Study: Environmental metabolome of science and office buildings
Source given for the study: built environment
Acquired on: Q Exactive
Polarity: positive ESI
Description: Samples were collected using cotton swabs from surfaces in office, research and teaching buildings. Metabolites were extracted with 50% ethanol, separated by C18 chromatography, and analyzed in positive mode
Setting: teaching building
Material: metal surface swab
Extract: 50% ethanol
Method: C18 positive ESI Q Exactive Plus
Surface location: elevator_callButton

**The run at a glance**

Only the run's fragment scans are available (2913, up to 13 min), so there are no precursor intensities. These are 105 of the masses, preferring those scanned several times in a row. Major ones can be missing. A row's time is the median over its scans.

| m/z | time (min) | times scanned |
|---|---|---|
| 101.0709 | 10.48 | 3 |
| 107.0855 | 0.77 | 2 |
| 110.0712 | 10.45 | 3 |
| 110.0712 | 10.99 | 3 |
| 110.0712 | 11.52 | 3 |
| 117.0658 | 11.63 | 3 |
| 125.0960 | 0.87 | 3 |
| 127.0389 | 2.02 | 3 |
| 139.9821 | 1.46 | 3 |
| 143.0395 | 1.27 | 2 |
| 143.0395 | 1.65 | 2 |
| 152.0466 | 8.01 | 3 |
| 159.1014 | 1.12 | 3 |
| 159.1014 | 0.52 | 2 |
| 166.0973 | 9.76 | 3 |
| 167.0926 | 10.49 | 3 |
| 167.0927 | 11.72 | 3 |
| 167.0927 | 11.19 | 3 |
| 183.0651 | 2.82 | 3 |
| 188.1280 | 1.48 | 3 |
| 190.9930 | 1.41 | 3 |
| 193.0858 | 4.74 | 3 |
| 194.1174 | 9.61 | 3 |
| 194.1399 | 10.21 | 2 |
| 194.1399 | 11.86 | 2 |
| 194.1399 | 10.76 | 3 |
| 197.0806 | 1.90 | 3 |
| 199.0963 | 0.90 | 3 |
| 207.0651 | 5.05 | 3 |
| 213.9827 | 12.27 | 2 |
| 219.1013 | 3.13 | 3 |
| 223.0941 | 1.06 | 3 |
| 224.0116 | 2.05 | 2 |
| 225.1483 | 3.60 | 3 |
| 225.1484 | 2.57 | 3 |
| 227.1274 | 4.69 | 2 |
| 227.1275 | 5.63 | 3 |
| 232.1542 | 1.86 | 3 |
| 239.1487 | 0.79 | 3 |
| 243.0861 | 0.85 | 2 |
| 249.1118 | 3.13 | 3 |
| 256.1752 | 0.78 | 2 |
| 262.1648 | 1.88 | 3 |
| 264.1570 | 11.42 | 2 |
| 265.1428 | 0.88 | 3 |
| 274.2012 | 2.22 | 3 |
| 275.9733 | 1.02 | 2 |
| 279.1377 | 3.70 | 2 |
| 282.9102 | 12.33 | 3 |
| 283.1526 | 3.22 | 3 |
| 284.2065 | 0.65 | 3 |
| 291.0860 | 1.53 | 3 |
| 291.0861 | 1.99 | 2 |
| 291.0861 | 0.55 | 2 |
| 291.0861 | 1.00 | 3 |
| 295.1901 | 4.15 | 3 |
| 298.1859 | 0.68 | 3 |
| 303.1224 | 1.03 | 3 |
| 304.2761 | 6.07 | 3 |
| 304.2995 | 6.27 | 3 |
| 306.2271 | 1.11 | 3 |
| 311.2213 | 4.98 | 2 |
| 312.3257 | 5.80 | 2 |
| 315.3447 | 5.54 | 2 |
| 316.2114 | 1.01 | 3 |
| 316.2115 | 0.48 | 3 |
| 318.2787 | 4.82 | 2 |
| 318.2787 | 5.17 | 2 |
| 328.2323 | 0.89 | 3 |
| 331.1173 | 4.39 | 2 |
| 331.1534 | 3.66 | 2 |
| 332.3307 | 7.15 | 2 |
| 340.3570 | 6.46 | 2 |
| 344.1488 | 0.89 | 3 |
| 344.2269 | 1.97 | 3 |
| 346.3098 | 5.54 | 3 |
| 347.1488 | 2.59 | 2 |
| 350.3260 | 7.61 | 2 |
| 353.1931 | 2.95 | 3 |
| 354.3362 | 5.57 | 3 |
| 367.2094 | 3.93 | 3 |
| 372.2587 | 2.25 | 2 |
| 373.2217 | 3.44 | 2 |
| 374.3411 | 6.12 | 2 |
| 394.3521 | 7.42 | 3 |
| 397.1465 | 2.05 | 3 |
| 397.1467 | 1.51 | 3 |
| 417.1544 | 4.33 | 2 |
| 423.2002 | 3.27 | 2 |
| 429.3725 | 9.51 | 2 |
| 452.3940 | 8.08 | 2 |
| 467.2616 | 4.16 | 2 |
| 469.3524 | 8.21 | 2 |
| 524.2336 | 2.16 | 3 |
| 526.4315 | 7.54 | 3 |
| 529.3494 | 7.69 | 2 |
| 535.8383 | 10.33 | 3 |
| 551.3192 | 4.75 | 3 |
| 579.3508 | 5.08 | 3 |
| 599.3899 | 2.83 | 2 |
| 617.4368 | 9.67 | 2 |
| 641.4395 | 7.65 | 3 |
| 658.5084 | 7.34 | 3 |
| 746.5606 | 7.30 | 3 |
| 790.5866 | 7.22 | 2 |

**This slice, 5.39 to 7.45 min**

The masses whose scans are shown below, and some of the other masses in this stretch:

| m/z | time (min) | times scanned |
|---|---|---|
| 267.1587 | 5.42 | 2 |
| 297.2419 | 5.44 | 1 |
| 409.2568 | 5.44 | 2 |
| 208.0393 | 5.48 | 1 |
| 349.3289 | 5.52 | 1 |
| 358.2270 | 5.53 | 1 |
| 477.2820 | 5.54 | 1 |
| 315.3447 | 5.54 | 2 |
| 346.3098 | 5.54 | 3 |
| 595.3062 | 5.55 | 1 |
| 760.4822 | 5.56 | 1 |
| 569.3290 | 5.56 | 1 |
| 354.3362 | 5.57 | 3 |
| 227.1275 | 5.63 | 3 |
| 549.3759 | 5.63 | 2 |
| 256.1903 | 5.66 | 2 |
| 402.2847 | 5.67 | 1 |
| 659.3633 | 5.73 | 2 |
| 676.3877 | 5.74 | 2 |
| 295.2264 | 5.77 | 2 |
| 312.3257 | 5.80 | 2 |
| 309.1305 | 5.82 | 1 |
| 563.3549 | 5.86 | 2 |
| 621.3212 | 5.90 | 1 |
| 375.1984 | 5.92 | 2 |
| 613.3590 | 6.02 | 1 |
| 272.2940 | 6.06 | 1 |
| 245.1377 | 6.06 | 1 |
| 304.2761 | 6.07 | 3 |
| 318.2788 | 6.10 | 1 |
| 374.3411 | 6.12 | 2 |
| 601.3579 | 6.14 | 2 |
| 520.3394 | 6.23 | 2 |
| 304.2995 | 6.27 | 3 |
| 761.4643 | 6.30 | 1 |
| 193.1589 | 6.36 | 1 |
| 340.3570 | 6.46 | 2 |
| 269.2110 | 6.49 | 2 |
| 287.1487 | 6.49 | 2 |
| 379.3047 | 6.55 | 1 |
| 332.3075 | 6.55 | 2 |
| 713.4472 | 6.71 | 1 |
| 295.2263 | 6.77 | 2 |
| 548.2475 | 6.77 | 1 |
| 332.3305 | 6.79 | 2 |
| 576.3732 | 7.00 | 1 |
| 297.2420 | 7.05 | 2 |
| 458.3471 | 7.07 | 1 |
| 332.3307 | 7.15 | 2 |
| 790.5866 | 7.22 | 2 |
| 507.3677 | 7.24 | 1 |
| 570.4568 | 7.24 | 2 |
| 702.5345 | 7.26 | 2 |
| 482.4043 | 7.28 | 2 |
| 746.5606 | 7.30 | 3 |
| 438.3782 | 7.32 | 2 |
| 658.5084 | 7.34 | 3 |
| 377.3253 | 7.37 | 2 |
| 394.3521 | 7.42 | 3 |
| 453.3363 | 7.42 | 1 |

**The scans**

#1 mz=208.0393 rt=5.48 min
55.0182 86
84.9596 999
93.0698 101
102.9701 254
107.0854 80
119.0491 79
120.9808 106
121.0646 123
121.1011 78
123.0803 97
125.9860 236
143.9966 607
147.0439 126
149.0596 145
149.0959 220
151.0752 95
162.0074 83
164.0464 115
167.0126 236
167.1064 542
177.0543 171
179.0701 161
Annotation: Reads as calcium adduct ion (CaC7H10N3O2+). This scan alone may not settle the call. (p = 0.79)

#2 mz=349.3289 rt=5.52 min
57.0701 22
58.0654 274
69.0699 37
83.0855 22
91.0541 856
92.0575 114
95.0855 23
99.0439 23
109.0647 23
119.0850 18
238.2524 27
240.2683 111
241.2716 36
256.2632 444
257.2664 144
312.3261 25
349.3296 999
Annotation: Ion C23H42NO+, likely [M]+ of C23H42NO; structure open. What was isolated is the M+1 isotope of that ion. (p = 0.85)

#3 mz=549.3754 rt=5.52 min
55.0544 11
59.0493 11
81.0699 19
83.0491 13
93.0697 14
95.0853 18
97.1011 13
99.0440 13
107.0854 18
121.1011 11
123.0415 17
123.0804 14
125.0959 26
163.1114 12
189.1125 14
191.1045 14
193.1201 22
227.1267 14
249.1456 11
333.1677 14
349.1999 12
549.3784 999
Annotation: Best ion formula, uncertain: C30H54NaO7+. (p = 0.56).
Peaks:
  549.3784 = C30H54NaO7+ precursor
  333.1677 = C17H26NaO5+
  249.1456 = C13H22NaO3+
  227.1267 = C12H19O4+
  193.1201 = C10H18NaO2+
  191.1045 = C10H16NaO2+
  189.1125 = C9H17O4+
  163.1114 = C11H15O+
  125.0959 = C8H13O+
  123.0804 = C8H11O+
  123.0415 = C5H8NaO2+
  121.1011 = C9H13+
  107.0854 = C8H11+
  99.0440 = C5H7O2+
  97.1011 = C7H13+
  95.0853 = C7H11+
  93.0697 = C7H9+
  83.0491 = C5H7O+
  81.0699 = C6H9+
  59.0493 = C3H7O+
  55.0544 = C4H7+

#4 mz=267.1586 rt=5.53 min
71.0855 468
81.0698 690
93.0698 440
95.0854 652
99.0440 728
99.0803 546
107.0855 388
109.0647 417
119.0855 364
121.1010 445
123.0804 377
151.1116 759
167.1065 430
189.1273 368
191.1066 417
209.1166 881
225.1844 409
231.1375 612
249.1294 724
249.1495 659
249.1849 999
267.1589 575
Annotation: The ion is C15H23O4+. (p = 1.00).
Peaks:
  267.1589 = C15H23O4+ precursor
  231.1375 = C15H19O2+ loss of 2 H2O
  209.1166 = C12H17O3+ loss of C3H6O
  191.1066 = C12H15O2+ loss of C3H8O2
  189.1273 = C13H17O+ loss of C2H6O3
  167.1065 = C10H15O2+
  151.1116 = C10H15O+
  123.0804 = C8H11O+
  121.1010 = C9H13+
  119.0855 = C9H11+
  109.0647 = C7H9O+
  107.0855 = C8H11+
  99.0803 = C6H11O+
  99.0440 = C5H7O2+
  95.0854 = C7H11+
  93.0698 = C7H9+
  81.0698 = C6H9+
  71.0855 = C5H11+

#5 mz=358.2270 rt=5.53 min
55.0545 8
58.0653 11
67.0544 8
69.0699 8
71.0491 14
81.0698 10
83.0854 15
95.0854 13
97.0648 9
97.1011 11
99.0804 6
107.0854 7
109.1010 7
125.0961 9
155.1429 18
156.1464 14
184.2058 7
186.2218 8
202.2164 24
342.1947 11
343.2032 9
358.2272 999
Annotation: Small ions: 155.1429 C10H19O+, 125.0961 C8H13O+, 109.1010 C8H13+, 107.0854 C8H11+, 99.0804 C6H11O+, 97.1011 C7H13+, 97.0648 C6H9O+, 95.0854 C7H11+, 83.0854 C6H11+, 81.0698 C6H9+, 71.0491 C4H7O+, 69.0699 C5H9+, 67.0544 C5H7+, 58.0653 C3H8N+, 55.0545 C4H7+. No formula scored well. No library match.

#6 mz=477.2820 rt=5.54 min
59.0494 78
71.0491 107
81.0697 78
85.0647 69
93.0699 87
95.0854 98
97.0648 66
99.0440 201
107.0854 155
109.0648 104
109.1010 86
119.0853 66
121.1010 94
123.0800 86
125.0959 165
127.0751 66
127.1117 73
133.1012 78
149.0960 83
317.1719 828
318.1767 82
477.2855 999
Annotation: Small ions: 149.0960 C10H13O+, 133.1012 C10H13+, 127.1117 C8H15O+, 127.0751 C7H11O2+, 125.0959 C8H13O+, 123.0800 C8H11O+, 121.1010 C9H13+, 119.0853 C9H11+, 109.1010 C8H13+, 109.0648 C7H9O+, 107.0854 C8H11+, 99.0440 C5H7O2+, 97.0648 C6H9O+, 95.0854 C7H11+, 93.0699 C7H9+, 85.0647 C5H9O+, 81.0697 C6H9+, 71.0491 C4H7O+, 59.0494 C3H7O+. Ranked ion formulas (unconfirmed): C25H42NaO7+, score 0.15. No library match.

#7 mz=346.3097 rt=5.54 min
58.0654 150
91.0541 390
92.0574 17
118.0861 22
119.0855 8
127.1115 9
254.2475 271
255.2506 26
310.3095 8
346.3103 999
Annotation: [M]+ of C23H40NO; a weak lead is CC(=O)CCCCCCCCCCCC[N+](C)(C)Cc1ccccc1 or something close to it. (p = 0.62). Class: Benzene and substituted derivatives.
Peaks:
  346.3103 = C23H40NO+ precursor
  254.2475 = C16H32NO+ loss of C7H8
  91.0541 = C7H7+
  58.0654 = C3H8N+

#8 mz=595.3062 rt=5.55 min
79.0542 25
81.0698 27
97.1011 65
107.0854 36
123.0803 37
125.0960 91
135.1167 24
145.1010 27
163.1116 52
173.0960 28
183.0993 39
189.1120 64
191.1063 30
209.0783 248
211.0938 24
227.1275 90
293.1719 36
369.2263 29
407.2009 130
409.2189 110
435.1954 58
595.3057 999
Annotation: Small ions: 163.1116 C11H15O+, 145.1010 C11H13+, 135.1167 C10H15+, 125.0960 C8H13O+, 123.0803 C8H11O+, 107.0854 C8H11+, 97.1011 C7H13+, 81.0698 C6H9+, 79.0542 C6H7+. No formula scored well. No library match.

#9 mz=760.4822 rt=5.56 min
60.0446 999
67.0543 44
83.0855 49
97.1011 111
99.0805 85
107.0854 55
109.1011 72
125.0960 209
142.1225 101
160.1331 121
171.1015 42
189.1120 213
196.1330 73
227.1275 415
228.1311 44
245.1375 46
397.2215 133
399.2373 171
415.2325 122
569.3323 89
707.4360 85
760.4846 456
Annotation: Small ions: 160.1331 C8H18NO2+, 142.1225 C8H16NO+, 125.0960 C8H13O+, 109.1011 C8H13+, 107.0854 C8H11+, 99.0805 C6H11O+, 97.1011 C7H13+, 60.0446 C2H6NO+. No formula scored well. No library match.

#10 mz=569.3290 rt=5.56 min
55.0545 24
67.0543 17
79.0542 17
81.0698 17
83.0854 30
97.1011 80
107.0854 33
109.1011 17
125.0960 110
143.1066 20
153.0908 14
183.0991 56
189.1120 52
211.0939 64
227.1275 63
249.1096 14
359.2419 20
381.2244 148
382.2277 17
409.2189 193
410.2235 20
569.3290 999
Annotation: Best ion formula, uncertain: C28H50NaO10+.
Peaks:
  569.3290 = C28H50NaO10+ precursor
  409.2189 = C20H34NaO7+
  381.2244 = C19H34NaO6+
  359.2419 = C19H35O6+
  249.1096 = C12H18NaO4+
  227.1275 = C12H19O4+
  211.0939 = C9H16NaO4+
  189.1120 = C9H17O4+
  183.0991 = C8H16NaO3+
  153.0908 = C9H13O2+
  143.1066 = C8H15O2+
  125.0960 = C8H13O+
  109.1011 = C8H13+
  107.0854 = C8H11+
  97.1011 = C7H13+
  83.0854 = C6H11+
  81.0698 = C6H9+
  79.0542 = C6H7+
  67.0543 = C5H7+
  55.0545 = C4H7+

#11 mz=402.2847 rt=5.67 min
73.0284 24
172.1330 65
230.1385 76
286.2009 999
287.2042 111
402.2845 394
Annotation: [M+H]+ of C21H39NO6; best candidate, uncertain: butyl 3-[bis(3-butoxy-3-oxopropyl)amino]propanoate, CCCCOC(=O)CCN(CCC(=O)OCCCC)CCC(=O)OCCCC. (p = 0.54).
Candidates for C21H39NO6 [M+H]+, with the chance of each:
  butyl 3-[bis(3-butoxy-3-oxopropyl)amino]propanoate, CCCCOC(=O)CCN(CCC(=O)OCCCC)CCC(=O)OCCCC, p=54%
  CC(C)COC(=O)CCN(CCC(=O)OCC(C)C)CCC(=O)OCC(C)C, p=9%
  something else, p=37%
Peaks:
  402.2845 = C21H40NO6+ precursor
  286.2009 = C15H28NO4+
  230.1385 = C11H20NO4+
  172.1330 = C9H18NO2+

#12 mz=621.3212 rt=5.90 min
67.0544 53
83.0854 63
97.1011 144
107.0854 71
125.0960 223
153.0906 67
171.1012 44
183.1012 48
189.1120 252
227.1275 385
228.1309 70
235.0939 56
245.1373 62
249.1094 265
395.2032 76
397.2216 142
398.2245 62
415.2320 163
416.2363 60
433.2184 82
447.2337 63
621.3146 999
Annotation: Small ions: 171.1012 C9H15O3+, 125.0960 C8H13O+, 107.0854 C8H11+, 97.1011 C7H13+, 83.0854 C6H11+, 67.0544 C5H7+. No formula scored well. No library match.

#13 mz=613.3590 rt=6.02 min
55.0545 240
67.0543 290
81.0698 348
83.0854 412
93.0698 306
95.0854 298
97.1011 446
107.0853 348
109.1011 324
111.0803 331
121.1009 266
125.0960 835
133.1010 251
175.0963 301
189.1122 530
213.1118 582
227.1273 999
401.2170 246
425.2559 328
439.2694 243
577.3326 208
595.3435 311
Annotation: Small ions: 133.1010 C10H13+, 125.0960 C8H13O+, 121.1009 C9H13+, 111.0803 C7H11O+, 109.1011 C8H13+, 107.0853 C8H11+, 97.1011 C7H13+, 95.0854 C7H11+, 93.0698 C7H9+, 83.0854 C6H11+, 81.0698 C6H9+, 67.0543 C5H7+, 55.0545 C4H7+. Ranked ion formulas (unconfirmed): C33H49N4O7+, score 0.23; C32H53O11+, score 0.11. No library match.

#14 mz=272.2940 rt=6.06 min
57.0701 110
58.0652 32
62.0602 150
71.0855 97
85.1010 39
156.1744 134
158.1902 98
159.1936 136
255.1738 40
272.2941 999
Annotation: Ion C17H38NO+, likely [M+H]+ of C17H37NO; structure open. This scan alone may not settle the call. (p = 0.84).
Candidates for C17H37NO [M+H]+, with the chance of each:
  CCCCCCCCCCCCCC(C)NCCO (in silico), p=10%
  2-pentadecoxyethanamine, CCCCCCCCCCCCCCCOCCN, p=8%
  something else, p=82%
Peaks:
  272.2941 = C17H38NO+ precursor
  158.1902 = C10H24N+
  156.1744 = C10H22N+
  85.1010 = C6H13+
  71.0855 = C5H11+
  62.0602 = C2H8NO+
  58.0652 = C3H8N+
  57.0701 = C4H9+

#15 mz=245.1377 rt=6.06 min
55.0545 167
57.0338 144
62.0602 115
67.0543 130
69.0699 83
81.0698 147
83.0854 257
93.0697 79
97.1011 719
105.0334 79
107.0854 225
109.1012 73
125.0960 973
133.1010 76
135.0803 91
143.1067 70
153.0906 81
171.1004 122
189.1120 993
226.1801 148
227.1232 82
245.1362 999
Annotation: Neutral losses: C6H10O5 to 83.0854. Small ions: 143.1067 C8H15O2+, 125.0960 C8H13O+, 109.1012 C8H13+, 107.0854 C8H11+, 97.1011 C7H13+, 93.0697 C7H9+, 83.0854 C6H11+, 81.0698 C6H9+, 69.0699 C5H9+, 67.0543 C5H7+, 62.0602 C2H8NO+, 57.0338 C3H5O+, 55.0545 C4H7+. No formula scored well. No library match.

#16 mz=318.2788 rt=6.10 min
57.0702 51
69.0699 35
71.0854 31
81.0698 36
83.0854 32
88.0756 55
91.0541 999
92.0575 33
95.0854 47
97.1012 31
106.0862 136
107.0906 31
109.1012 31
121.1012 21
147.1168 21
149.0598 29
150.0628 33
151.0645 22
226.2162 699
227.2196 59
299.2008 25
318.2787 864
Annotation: Ion C21H36NO+, likely [M]+ of C21H36NO; structure open. (p = 0.89).
Candidates for C21H36NO [M]+, with the chance of each:
  CC(=O)CCCCCCCCCC[N+](C)(C)Cc1ccccc1 (in silico), p=23%
  something else, p=77%
Peaks:
  318.2787 = C21H36NO+ precursor
  226.2162 = C14H28NO+ loss of C7H8
  95.0854 = C7H11+
  91.0541 = C7H7+
  88.0756 = C4H10NO+
  57.0702 = C4H9+

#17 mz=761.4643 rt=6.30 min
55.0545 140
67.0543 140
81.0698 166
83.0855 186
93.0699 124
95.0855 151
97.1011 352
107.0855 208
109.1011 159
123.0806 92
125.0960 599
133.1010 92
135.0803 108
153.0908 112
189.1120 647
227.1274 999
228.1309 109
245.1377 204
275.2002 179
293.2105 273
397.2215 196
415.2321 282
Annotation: Small ions: 135.0803 C9H11O+, 133.1010 C10H13+, 125.0960 C8H13O+, 123.0806 C8H11O+, 109.1011 C8H13+, 107.0855 C8H11+, 97.1011 C7H13+, 95.0855 C7H11+, 93.0699 C7H9+, 83.0855 C6H11+, 81.0698 C6H9+, 67.0543 C5H7+, 55.0545 C4H7+. No formula scored well. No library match.

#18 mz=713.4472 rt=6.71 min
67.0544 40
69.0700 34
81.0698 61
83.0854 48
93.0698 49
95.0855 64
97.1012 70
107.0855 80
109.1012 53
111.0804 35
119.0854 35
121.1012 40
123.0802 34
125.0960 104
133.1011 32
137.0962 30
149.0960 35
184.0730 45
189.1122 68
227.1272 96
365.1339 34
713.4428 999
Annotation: Ranked ion formulas (unconfirmed): C38H65O12+, score 0.65. Top candidate: [M+H]+ of C38H64O12. If C38H65O12+: fragments: 227.1272 C12H19O4+, 189.1122 C9H17O4+, 149.0960 C10H13O+, 137.0962 C9H13O+, 133.1011 C10H13+, 125.0960 C8H13O+, 123.0802 C8H11O+, 121.1012 C9H13+, 119.0854 C9H11+, 111.0804 C7H11O+, 109.1012 C8H13+, 107.0855 C8H11+, 97.1012 C7H13+, 95.0855 C7H11+, 93.0698 C7H9+, 83.0854 C6H11+, 81.0698 C6H9+, 69.0700 C5H9+, 67.0544 C5H7+. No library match.

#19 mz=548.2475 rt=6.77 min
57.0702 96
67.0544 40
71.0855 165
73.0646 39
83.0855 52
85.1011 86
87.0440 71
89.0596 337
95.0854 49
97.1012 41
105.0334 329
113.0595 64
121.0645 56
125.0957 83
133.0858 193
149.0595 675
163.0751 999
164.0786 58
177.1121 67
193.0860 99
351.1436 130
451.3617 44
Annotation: Ion C28H38NO10+, likely [M+NH4]+ of C28H34O10; structure open. This scan alone may not settle the call. (p = 0.82).
Peaks:
  351.1436 = C18H23O7+
  193.0860 = C11H13O3+
  177.1121 = C8H17O4+
  163.0751 = C10H11O2+
  149.0595 = C9H9O2+
  133.0858 = C6H13O3+
  125.0957 = C8H13O+
  121.0645 = C8H9O+
  113.0595 = C6H9O2+
  105.0334 = C7H5O+
  97.1012 = C7H13+
  95.0854 = C7H11+
  89.0596 = C4H9O2+
  87.0440 = C4H7O2+
  85.1011 = C6H13+
  83.0855 = C6H11+
  71.0855 = C5H11+
  67.0544 = C5H7+
  57.0702 = C4H9+

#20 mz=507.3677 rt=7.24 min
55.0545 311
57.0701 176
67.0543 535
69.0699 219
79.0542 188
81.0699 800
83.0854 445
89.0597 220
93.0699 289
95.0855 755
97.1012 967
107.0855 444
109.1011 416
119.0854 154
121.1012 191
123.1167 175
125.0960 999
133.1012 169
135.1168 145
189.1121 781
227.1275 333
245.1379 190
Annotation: The ion is C30H51O6+. (p = 0.98).
Peaks:
  245.1379 = C12H21O5+
  227.1275 = C12H19O4+
  189.1121 = C9H17O4+
  135.1168 = C10H15+
  133.1012 = C10H13+
  125.0960 = C8H13O+
  123.1167 = C9H15+
  121.1012 = C9H13+
  119.0854 = C9H11+
  109.1011 = C8H13+
  107.0855 = C8H11+
  97.1012 = C7H13+
  95.0855 = C7H11+
  93.0699 = C7H9+
  83.0854 = C6H11+
  81.0699 = C6H9+
  79.0542 = C6H7+
  69.0699 = C5H9+
  67.0543 = C5H7+
  57.0701 = C4H9+
  55.0545 = C4H7+

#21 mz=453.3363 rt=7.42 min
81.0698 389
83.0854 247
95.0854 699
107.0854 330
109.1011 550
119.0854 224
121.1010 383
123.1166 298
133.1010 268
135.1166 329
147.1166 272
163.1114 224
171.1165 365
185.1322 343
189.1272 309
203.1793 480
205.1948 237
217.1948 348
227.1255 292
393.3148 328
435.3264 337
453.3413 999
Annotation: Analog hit: Beta-Boswellic acid | CC1CCC2(C)CCC3(C)C(=CCC4C5(C)CCC(O)C(C)(C(=O)O)C5CCC43C)C2C1C | [M+H-H2O]+ | delta +13.9793 | +O -H2. That gives C30H45O3+. Treat the relationship as a lead only.
Peaks:
  217.1948 = C16H25+
  205.1948 = C15H25+
  203.1793 = C15H23+
  189.1272 = C13H17O+
  163.1114 = C11H15O+
  147.1166 = C11H15+
  135.1166 = C10H15+
  133.1010 = C10H13+
  123.1166 = C9H15+
  121.1010 = C9H13+
  119.0854 = C9H11+
  109.1011 = C8H13+
  107.0854 = C8H11+
  95.0854 = C7H11+
  83.0854 = C6H11+
  81.0698 = C6H9+

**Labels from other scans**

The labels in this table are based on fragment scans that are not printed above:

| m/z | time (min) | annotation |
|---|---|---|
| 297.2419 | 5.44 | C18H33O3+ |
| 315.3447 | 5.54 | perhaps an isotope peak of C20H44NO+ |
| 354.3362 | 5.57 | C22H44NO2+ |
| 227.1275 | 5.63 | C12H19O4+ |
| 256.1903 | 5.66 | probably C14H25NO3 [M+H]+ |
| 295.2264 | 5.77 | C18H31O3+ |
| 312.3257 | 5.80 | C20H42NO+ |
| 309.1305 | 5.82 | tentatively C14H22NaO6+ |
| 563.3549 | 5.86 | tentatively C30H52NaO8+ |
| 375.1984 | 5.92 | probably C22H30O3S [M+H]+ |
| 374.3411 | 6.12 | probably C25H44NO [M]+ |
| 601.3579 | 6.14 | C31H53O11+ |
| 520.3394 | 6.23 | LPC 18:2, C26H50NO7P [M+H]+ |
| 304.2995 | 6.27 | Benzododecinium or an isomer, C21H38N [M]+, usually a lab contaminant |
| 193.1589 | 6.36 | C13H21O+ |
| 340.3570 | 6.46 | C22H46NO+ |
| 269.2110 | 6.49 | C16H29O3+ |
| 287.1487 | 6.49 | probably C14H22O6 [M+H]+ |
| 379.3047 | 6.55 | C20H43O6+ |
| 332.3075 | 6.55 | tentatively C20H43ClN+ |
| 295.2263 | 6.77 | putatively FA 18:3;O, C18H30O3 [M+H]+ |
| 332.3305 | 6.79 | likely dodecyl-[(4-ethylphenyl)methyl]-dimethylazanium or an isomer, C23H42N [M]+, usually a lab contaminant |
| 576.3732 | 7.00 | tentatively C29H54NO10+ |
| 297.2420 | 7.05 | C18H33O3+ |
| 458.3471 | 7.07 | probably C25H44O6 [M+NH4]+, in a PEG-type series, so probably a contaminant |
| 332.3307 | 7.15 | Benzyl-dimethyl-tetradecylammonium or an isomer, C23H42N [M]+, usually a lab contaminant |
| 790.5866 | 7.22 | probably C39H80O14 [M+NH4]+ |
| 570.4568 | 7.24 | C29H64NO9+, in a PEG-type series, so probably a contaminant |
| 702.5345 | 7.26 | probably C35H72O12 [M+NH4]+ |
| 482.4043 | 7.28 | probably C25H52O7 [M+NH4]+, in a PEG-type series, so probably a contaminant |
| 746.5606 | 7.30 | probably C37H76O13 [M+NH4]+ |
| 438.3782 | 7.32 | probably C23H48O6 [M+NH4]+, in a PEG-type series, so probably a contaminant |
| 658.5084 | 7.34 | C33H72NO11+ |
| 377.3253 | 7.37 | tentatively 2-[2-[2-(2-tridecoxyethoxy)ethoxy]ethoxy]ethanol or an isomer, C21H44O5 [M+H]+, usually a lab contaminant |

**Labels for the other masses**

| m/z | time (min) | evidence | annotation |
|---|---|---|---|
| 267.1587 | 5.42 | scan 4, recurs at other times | C15H23O4+ (perhaps background, or a peak's tail) |
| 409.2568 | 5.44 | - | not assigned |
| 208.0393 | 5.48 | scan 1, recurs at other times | probably a calcium adduct ion (perhaps background, or a peak's tail) |
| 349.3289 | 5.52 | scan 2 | perhaps an isotope peak of C23H42NO+ |
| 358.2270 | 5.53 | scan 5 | not assigned |
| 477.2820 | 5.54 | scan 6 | not assigned |
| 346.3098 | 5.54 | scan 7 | tentatively CC(=O)CCCCCCCCCCCC[N+](C)(C)Cc1ccccc1 or an isomer, C23H40NO [M]+, usually a lab contaminant |
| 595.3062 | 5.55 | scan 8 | not assigned |
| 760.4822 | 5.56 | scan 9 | not assigned |
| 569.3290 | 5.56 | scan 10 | tentatively C28H50NaO10+ |
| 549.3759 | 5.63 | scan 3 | tentatively C30H54NaO7+ |
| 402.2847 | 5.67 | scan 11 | tentatively butyl 3-[bis(3-butoxy-3-oxopropyl)amino]propanoate, C21H39NO6 [M+H]+, usually a lab contaminant |
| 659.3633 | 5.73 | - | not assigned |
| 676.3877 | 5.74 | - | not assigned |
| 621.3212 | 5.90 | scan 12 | not assigned |
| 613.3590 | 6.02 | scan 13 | not assigned |
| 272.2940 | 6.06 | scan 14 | probably C17H37NO [M+H]+ |
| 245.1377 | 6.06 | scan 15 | not assigned |
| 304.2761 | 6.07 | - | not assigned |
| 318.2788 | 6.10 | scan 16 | probably C21H36NO [M]+ |
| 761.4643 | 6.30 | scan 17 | not assigned |
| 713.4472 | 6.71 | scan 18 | not assigned |
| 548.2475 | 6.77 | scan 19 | probably C28H34O10 [M+NH4]+ |
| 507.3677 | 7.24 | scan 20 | C30H51O6+ |
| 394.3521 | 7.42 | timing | probably [M+NH4]+ of the molecule that gives 377.3253 (C21H44O5), usually a lab contaminant |
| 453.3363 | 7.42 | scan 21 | C30H45O3+ |

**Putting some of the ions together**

- At 7.37 min, 2 masses probably come from one molecule, tentatively 2-[2-[2-(2-tridecoxyethoxy)ethoxy]ethoxy]ethanol or an isomer (C21H44O5), usually a lab contaminant: 377.3253 [M+H]+ and 394.3521 [M+NH4]+.